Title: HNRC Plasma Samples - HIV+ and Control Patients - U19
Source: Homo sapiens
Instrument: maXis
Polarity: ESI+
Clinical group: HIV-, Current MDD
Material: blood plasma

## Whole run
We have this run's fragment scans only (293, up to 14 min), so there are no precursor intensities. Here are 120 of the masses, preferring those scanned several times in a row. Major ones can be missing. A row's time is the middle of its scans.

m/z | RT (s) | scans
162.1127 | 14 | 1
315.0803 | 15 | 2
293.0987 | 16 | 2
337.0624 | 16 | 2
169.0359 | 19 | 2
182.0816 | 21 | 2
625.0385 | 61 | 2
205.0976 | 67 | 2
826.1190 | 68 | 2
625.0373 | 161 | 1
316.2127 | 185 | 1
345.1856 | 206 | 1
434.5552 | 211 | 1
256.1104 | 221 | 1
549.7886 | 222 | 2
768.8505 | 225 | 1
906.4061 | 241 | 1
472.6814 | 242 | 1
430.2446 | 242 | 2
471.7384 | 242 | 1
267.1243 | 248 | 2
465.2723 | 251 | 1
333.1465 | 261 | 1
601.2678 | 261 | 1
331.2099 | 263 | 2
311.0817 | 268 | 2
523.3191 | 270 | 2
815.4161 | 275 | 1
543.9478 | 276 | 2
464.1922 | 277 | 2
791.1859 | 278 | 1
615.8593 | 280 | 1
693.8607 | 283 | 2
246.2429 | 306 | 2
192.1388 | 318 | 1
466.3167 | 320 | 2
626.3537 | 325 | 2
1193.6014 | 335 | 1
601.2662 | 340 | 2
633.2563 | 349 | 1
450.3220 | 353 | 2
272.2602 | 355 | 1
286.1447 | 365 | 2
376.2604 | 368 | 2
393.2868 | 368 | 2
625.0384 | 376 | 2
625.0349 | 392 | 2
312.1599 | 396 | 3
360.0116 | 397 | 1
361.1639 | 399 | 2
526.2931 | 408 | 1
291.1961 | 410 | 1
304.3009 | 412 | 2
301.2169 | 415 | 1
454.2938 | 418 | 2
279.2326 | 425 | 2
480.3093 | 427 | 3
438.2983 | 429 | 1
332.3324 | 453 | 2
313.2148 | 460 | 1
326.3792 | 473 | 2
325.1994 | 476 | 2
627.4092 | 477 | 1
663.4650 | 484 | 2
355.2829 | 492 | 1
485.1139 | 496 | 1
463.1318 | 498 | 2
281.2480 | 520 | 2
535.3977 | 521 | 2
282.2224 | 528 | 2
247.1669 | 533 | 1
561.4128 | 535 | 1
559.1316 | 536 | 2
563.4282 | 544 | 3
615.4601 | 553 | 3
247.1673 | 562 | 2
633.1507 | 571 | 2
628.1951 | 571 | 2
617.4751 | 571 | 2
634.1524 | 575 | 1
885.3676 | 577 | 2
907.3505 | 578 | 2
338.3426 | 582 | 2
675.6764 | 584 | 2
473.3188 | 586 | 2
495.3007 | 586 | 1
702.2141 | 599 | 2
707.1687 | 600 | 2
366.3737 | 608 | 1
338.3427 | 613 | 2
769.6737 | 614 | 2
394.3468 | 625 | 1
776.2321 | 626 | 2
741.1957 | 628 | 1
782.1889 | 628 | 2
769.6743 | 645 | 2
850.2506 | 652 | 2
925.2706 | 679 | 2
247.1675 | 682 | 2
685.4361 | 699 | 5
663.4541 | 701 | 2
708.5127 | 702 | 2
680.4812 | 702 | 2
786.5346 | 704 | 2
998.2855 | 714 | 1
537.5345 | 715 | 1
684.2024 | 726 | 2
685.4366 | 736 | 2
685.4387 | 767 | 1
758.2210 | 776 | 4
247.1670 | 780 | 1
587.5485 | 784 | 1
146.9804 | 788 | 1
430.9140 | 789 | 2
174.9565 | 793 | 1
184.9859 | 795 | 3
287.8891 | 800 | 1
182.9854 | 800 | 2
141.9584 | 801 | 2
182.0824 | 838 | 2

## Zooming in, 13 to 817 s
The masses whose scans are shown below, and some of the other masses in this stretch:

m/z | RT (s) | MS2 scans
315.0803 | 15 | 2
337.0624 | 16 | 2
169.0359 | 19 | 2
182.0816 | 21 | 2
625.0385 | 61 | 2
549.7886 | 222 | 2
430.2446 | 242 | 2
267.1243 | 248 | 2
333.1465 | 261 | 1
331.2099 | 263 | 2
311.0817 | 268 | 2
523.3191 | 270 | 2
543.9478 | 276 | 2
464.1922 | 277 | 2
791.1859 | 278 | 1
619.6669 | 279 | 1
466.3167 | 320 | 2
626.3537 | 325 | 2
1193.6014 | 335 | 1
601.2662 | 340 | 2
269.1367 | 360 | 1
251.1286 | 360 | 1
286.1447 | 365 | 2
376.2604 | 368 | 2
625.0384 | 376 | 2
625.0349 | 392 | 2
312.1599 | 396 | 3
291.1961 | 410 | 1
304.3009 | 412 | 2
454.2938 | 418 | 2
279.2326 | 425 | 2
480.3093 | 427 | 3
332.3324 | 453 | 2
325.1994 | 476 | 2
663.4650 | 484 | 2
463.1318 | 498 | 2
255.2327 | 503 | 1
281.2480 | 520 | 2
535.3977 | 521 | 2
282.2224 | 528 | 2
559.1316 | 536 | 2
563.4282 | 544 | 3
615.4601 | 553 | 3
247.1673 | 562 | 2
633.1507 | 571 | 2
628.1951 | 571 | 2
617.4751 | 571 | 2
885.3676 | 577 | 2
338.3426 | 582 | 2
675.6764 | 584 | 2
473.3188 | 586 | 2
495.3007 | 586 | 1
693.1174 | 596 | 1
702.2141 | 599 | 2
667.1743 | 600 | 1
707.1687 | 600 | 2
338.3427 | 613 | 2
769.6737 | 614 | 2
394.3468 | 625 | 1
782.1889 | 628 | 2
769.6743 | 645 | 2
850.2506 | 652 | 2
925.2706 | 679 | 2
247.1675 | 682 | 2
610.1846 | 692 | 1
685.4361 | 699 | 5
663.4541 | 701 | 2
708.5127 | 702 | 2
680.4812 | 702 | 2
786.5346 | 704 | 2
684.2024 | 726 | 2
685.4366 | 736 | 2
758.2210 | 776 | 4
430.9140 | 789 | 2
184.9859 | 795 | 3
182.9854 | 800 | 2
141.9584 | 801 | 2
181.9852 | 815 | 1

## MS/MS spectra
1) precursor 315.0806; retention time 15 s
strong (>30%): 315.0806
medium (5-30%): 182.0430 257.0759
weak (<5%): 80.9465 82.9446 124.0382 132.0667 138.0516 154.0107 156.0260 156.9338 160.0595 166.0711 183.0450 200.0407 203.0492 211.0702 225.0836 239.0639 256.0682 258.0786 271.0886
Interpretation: Level 3: C10H16N2O8 | [M+Na]+ | EDTA or isomer | O=C(O)CN(CCN(CC(=O)O)CC(=O)O)CC(=O)O.
Assigned peaks: 315.0806 = C10H16N2NaO8+ precursor; 257.0759 = C10H13N2O6+; 239.0639 = C8H12N2NaO5+; 182.0430 = C6H9NNaO4+; 156.0260 = C4H7NNaO4+; 154.0107 = C4H5NNaO4+; 138.0516 = C5H9NNaO2+

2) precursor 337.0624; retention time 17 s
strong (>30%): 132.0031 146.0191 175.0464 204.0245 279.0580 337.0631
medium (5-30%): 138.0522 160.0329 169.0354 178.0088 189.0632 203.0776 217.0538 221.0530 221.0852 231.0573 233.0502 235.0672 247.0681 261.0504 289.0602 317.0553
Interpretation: Comes out with scan 1, and the two masses fit one molecule, C10H16N2O8, as [M+Na]+ there and [M+2Na-H]+ here. Going by this scan only: Neutral losses: HF to 317.0553.

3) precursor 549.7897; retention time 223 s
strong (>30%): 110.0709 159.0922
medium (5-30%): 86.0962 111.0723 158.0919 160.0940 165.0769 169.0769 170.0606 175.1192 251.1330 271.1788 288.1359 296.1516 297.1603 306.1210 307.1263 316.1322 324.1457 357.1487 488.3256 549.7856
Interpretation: Low-mass fragments fit 159.0922 C10H11N2+, 158.0919 C6H12N3O2+, 110.0709 C5H8N3+, 86.0962 C5H12N+.

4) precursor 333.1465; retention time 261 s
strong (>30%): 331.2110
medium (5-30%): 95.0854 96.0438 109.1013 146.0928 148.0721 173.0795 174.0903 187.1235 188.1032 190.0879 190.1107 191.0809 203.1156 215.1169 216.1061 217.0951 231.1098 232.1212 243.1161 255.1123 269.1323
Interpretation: Probably not a sample metabolite as such: calcium adduct ion, CaC11H25N4O5+.

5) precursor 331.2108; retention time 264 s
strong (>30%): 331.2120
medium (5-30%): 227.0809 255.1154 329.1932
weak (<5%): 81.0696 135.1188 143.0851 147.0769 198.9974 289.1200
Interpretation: Low-mass fragments fit 81.0696 C6H9+.

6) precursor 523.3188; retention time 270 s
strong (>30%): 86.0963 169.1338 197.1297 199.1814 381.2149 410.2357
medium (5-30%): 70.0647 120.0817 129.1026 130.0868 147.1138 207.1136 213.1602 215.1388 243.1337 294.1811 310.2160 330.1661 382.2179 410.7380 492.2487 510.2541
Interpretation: Low-mass fragments fit 169.1338 C9H17N2O+, 130.0868 C6H12NO2+, 129.1026 C6H13N2O+, 86.0963 C5H12N+, 70.0647 C4H8N+.

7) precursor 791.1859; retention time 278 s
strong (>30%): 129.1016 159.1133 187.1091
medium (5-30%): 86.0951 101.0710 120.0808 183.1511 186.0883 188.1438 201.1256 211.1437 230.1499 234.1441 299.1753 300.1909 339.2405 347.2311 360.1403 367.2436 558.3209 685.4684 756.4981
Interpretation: Low-mass fragments fit 120.0808 C8H10N+, 101.0710 C4H9N2O+.

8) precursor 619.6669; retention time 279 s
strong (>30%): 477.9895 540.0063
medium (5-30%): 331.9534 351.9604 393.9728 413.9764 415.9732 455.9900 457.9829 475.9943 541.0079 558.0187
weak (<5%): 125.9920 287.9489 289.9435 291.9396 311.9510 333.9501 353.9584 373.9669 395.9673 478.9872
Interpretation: Reads as inorganic or metal-containing ion.

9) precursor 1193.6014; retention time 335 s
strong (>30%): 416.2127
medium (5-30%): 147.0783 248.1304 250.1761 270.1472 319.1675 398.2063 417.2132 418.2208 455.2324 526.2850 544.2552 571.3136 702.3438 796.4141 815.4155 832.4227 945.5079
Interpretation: Tentatively the lipid LPI 18:2 (C27H49O12P, [2M+H]+). This ion alone may not settle the call.

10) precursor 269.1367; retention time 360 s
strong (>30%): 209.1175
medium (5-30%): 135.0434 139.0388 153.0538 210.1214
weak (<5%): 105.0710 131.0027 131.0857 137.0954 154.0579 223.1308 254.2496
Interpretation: Ranked ion formulas (unconfirmed): C12H22NaO5+ 0.09.

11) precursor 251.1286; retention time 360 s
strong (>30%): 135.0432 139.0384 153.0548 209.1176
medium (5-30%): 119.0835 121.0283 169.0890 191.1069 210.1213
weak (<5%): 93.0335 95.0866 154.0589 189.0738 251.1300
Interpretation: C14H19O4+; most likely C14H18O4 as [M+H]+. No structure assigned.
Assigned peaks: 251.1300 = C14H19O4+ precursor; 209.1176 = C12H17O3+; 191.1069 = C12H15O2+; 153.0548 = C8H9O3+; 139.0384 = C7H7O3+; 135.0432 = C8H7O2+; 121.0283 = C7H5O2+; 93.0335 = C6H5O+

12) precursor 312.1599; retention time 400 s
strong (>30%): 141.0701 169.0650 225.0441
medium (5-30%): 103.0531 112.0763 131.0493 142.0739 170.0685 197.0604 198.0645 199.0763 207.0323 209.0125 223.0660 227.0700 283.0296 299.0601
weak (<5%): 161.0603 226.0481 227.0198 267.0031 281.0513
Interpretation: Low-mass fragments fit 141.0701 C11H9+, 112.0763 C6H10NO+.

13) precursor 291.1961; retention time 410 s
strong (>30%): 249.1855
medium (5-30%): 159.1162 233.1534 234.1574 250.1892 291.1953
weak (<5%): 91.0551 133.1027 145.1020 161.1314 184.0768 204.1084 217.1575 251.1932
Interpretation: Ion formula probably C18H27O3+. The call may need more than this one scan.
Assigned peaks: 291.1953 = C18H27O3+ precursor; 249.1855 = C16H25O2+; 233.1534 = C15H21O2+; 159.1162 = C12H15+

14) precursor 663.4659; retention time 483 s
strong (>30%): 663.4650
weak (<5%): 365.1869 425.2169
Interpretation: Ion formula probably C33H68NaO11+. This ion alone may not settle the call.

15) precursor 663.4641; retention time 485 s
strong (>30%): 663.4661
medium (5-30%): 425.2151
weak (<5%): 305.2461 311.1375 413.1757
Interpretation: Ion formula probably C33H68NaO11+. This ion alone may not settle the call.

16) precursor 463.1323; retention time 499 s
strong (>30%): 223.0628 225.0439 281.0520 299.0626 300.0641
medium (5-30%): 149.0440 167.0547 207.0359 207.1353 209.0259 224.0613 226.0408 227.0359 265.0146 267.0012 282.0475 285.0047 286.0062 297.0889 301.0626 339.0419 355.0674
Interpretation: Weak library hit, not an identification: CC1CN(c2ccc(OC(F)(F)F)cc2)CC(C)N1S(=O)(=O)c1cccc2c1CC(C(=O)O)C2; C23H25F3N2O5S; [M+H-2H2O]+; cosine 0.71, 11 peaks.

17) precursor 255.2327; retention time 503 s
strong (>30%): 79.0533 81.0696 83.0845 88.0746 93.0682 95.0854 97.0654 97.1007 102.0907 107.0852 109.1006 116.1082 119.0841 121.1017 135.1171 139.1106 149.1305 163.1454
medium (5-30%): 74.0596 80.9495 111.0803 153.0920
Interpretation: Ion formula probably C16H31O2+. The call may need more than this one scan.
Assigned peaks: 135.1171 = C10H15+; 121.1017 = C9H13+; 111.0803 = C7H11O+; 109.1006 = C8H13+; 107.0852 = C8H11+; 97.1007 = C7H13+; 97.0654 = C6H9O+; 95.0854 = C7H11+; 83.0845 = C6H11+; 81.0696 = C6H9+; 79.0533 = C6H7+

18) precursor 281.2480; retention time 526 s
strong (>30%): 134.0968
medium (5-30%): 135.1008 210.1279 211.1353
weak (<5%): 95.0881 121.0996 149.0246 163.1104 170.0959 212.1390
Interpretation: Ion formula C18H33O2+; adduct and structure open. This scan alone may not settle the call. Some main peaks are unassigned, so the spectrum may be mixed.

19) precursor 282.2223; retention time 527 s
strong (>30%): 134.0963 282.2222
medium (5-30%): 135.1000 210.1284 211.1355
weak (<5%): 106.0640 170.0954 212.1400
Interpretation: Tentatively N-phenyl-4-(2,4,4-trimethylpentan-2-yl)aniline, CC(C)(C)CC(C)(C)c1ccc(Nc2ccccc2)cc1 (C20H27N, [M+H]+). Likely class: Benzene and substituted derivatives.
Assigned peaks: 282.2222 = C20H28N+ precursor; 211.1355 = C15H17N+•; 210.1284 = C15H16N+; 134.0963 = C9H12N+
Candidates for C20H27N [M+H]+, with the chance of each: N-phenyl-4-(2,4,4-trimethylpentan-2-yl)aniline, CC(C)(C)CC(C)(C)c1ccc(Nc2ccccc2)cc1, p=0.58; DBDPA, CC(C)(C)c1ccc(Nc2ccc(C(C)(C)C)cc2)cc1, p=0.10; 4-(2-methylheptan-2-yl)-N-phenylaniline, CCCCCC(C)(C)c1ccc(Nc2ccccc2)cc1, p=0.06; none of these, p=0.26

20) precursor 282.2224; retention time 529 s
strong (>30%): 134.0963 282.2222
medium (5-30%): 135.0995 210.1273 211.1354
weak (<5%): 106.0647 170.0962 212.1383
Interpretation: Tentatively N-phenyl-4-(2,4,4-trimethylpentan-2-yl)aniline, CC(C)(C)CC(C)(C)c1ccc(Nc2ccccc2)cc1 (C20H27N, [M+H]+).
Assigned peaks: 282.2222 = C20H28N+ precursor; 211.1354 = C15H17N+•; 210.1273 = C15H16N+; 134.0963 = C9H12N+
Candidates for C20H27N [M+H]+, with the chance of each: N-phenyl-4-(2,4,4-trimethylpentan-2-yl)aniline, CC(C)(C)CC(C)(C)c1ccc(Nc2ccccc2)cc1, p=0.58; DBDPA, CC(C)(C)c1ccc(Nc2ccc(C(C)(C)C)cc2)cc1, p=0.10; 4-(2-methylheptan-2-yl)-N-phenylaniline, CCCCCC(C)(C)c1ccc(Nc2ccccc2)cc1, p=0.06; none of these, p=0.26

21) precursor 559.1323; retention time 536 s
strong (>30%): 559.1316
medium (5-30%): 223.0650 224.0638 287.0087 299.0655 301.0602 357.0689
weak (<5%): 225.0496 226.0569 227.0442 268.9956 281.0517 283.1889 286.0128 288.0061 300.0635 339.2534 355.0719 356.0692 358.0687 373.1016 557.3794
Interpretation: Not annotated.

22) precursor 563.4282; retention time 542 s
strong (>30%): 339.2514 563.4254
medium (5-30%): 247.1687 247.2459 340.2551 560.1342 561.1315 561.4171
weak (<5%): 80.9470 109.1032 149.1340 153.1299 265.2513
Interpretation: C32H60NaO6+; most likely C32H60O6 as [M+Na]+. No structure assigned. This scan alone may not settle the call.
Assigned peaks: 563.4254 = C32H60NaO6+ precursor; 247.1687 = C16H23O2+

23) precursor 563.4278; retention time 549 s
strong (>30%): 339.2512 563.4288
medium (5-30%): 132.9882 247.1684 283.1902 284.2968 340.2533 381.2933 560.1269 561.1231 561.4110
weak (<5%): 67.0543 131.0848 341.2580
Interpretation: Ion formula probably C32H60NaO6+.
Assigned peaks: 563.4288 = C32H60NaO6+ precursor; 283.1902 = C16H27O4+; 247.1684 = C16H23O2+; 131.0848 = C10H11+; 67.0543 = C5H7+

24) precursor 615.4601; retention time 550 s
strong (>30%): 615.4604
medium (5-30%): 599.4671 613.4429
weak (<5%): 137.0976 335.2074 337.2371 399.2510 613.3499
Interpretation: C36H64NaO6+; most likely C36H64O6 as [M+Na]+. No structure assigned.

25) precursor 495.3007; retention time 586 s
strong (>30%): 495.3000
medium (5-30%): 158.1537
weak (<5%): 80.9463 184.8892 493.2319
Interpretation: Ion formula C29H45NaO3P+; adduct and structure open. This ion alone may not settle the call.

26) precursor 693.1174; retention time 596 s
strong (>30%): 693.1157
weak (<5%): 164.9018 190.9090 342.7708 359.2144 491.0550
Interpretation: Reads as inorganic or metal-containing ion.

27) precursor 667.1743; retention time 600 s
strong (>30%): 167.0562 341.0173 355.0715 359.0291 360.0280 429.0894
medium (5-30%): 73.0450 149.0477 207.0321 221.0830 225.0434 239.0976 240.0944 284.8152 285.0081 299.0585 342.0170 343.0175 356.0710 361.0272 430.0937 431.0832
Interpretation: Reads as siloxane background ion.

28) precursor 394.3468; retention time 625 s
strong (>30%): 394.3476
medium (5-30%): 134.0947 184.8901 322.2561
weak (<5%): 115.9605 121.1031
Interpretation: Ion formula probably C28H44N+.

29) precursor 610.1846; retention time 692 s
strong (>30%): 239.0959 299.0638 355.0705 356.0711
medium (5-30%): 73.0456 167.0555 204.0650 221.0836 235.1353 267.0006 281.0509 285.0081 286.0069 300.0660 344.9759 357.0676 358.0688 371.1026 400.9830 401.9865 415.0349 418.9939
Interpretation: Reads as siloxane background ion.

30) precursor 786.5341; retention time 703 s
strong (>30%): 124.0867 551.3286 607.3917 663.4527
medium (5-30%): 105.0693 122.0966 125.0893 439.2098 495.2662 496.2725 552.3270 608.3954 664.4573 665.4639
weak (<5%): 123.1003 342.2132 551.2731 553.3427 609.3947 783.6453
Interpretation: Low-mass fragments fit 124.0867 C6H10N3+, 122.0966 C8H12N+, 105.0693 C8H9+.

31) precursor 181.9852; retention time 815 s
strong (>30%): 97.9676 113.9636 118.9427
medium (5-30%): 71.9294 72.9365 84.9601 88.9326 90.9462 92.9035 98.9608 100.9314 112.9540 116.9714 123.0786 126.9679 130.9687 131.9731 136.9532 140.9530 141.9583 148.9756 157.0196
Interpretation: Reads as inorganic or metal-containing ion.

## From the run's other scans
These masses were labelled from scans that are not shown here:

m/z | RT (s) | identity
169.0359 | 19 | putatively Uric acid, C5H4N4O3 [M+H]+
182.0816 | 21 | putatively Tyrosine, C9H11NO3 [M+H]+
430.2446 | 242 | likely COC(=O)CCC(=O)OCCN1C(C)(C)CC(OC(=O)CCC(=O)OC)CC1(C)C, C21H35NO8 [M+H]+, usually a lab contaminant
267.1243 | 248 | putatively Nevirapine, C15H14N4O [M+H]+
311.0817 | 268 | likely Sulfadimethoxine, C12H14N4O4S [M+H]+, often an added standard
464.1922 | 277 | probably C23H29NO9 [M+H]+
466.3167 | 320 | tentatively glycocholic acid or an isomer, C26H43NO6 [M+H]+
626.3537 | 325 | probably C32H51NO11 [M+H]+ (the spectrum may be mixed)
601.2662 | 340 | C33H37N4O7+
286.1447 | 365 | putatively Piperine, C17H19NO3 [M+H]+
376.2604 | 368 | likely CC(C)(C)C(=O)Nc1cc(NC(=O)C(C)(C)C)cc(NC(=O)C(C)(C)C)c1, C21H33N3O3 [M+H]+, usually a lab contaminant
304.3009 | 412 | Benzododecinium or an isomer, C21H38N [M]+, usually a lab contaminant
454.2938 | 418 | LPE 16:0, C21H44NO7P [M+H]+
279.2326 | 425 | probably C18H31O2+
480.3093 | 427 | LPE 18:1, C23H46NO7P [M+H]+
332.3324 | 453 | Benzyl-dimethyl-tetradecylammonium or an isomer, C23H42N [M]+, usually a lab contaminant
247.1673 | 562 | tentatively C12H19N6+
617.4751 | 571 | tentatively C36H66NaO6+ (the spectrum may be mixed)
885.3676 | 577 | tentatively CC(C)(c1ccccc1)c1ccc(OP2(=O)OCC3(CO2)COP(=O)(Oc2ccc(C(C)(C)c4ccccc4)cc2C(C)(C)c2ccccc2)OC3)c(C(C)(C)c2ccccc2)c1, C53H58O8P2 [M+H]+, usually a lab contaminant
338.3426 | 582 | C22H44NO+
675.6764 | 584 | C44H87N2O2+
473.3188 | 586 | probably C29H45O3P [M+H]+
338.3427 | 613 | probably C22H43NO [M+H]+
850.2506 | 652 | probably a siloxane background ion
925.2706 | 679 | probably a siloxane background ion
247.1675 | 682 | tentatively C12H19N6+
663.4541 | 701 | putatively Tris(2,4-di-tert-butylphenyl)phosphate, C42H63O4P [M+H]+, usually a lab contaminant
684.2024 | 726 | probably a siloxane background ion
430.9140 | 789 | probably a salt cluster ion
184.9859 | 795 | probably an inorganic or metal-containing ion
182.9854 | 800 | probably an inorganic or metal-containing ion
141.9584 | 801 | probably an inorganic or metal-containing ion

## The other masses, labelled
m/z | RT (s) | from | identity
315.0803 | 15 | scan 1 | tentatively EDTA or an isomer, C10H16N2O8 [M+Na]+, usually a lab contaminant
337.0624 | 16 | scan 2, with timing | probably [M+2Na-H]+ of the molecule that gives 315.0803 (tentatively EDTA or an isomer), usually a lab contaminant
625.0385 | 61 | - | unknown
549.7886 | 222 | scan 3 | unknown
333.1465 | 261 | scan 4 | probably a calcium adduct ion
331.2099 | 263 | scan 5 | unknown
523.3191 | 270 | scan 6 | unknown
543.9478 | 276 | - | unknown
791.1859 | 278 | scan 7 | unknown
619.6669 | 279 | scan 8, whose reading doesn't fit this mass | unknown
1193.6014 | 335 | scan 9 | tentatively LPI 18:2, C27H49O12P [2M+H]+
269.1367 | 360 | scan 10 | unknown
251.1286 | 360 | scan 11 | probably C14H18O4 [M+H]+
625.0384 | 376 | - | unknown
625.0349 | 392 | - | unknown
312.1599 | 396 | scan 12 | unknown
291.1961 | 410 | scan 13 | tentatively C18H27O3+
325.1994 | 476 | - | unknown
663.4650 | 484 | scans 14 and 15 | tentatively C33H68NaO11+
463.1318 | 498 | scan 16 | unknown
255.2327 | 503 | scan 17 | tentatively C16H31O2+
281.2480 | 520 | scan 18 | probably C18H33O2+ (the spectrum may be mixed)
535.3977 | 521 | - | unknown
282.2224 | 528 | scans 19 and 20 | tentatively N-phenyl-4-(2,4,4-trimethylpentan-2-yl)aniline, C20H27N [M+H]+, usually a lab contaminant
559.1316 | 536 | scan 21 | unknown
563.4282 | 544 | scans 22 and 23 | probably C32H60O6 [M+Na]+
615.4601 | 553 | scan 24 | probably C36H64O6 [M+Na]+
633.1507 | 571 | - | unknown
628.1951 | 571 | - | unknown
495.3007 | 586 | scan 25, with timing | probably [M+Na]+ of the molecule that gives 473.3188 (C29H45O3P)
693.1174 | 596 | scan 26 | probably an inorganic or metal-containing ion
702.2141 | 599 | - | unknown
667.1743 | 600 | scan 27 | probably a siloxane background ion
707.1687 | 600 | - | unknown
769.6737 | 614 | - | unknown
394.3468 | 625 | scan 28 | tentatively C28H44N+
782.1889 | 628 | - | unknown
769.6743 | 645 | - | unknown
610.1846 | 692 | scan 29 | probably a siloxane background ion
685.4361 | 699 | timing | probably [M+Na]+ of the molecule that gives 663.4541 (putatively Tris(2,4-di-tert-butylphenyl)phosphate), usually a lab contaminant
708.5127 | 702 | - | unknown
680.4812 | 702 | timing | probably [M+NH4]+ of the molecule that gives 663.4541 (putatively Tris(2,4-di-tert-butylphenyl)phosphate), usually a lab contaminant
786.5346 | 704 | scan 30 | unknown
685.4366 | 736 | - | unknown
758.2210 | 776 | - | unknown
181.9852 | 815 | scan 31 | probably an inorganic or metal-containing ion

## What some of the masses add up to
- At 15 s, 2 masses probably come from one molecule, tentatively EDTA or an isomer (C10H16N2O8), usually a lab contaminant: 315.0803 [M+Na]+ and 337.0624 [M+2Na-H]+.
- At 586 s, 2 masses probably come from one molecule, C29H45O3P: 473.3188 [M+H]+ and 495.3007 [M+Na]+.
- At 701 s, 3 masses probably come from one molecule, putatively Tris(2,4-di-tert-butylphenyl)phosphate (C42H63O4P), usually a lab contaminant: 663.4541 [M+H]+, 685.4361 [M+Na]+ and 680.4812 [M+NH4]+.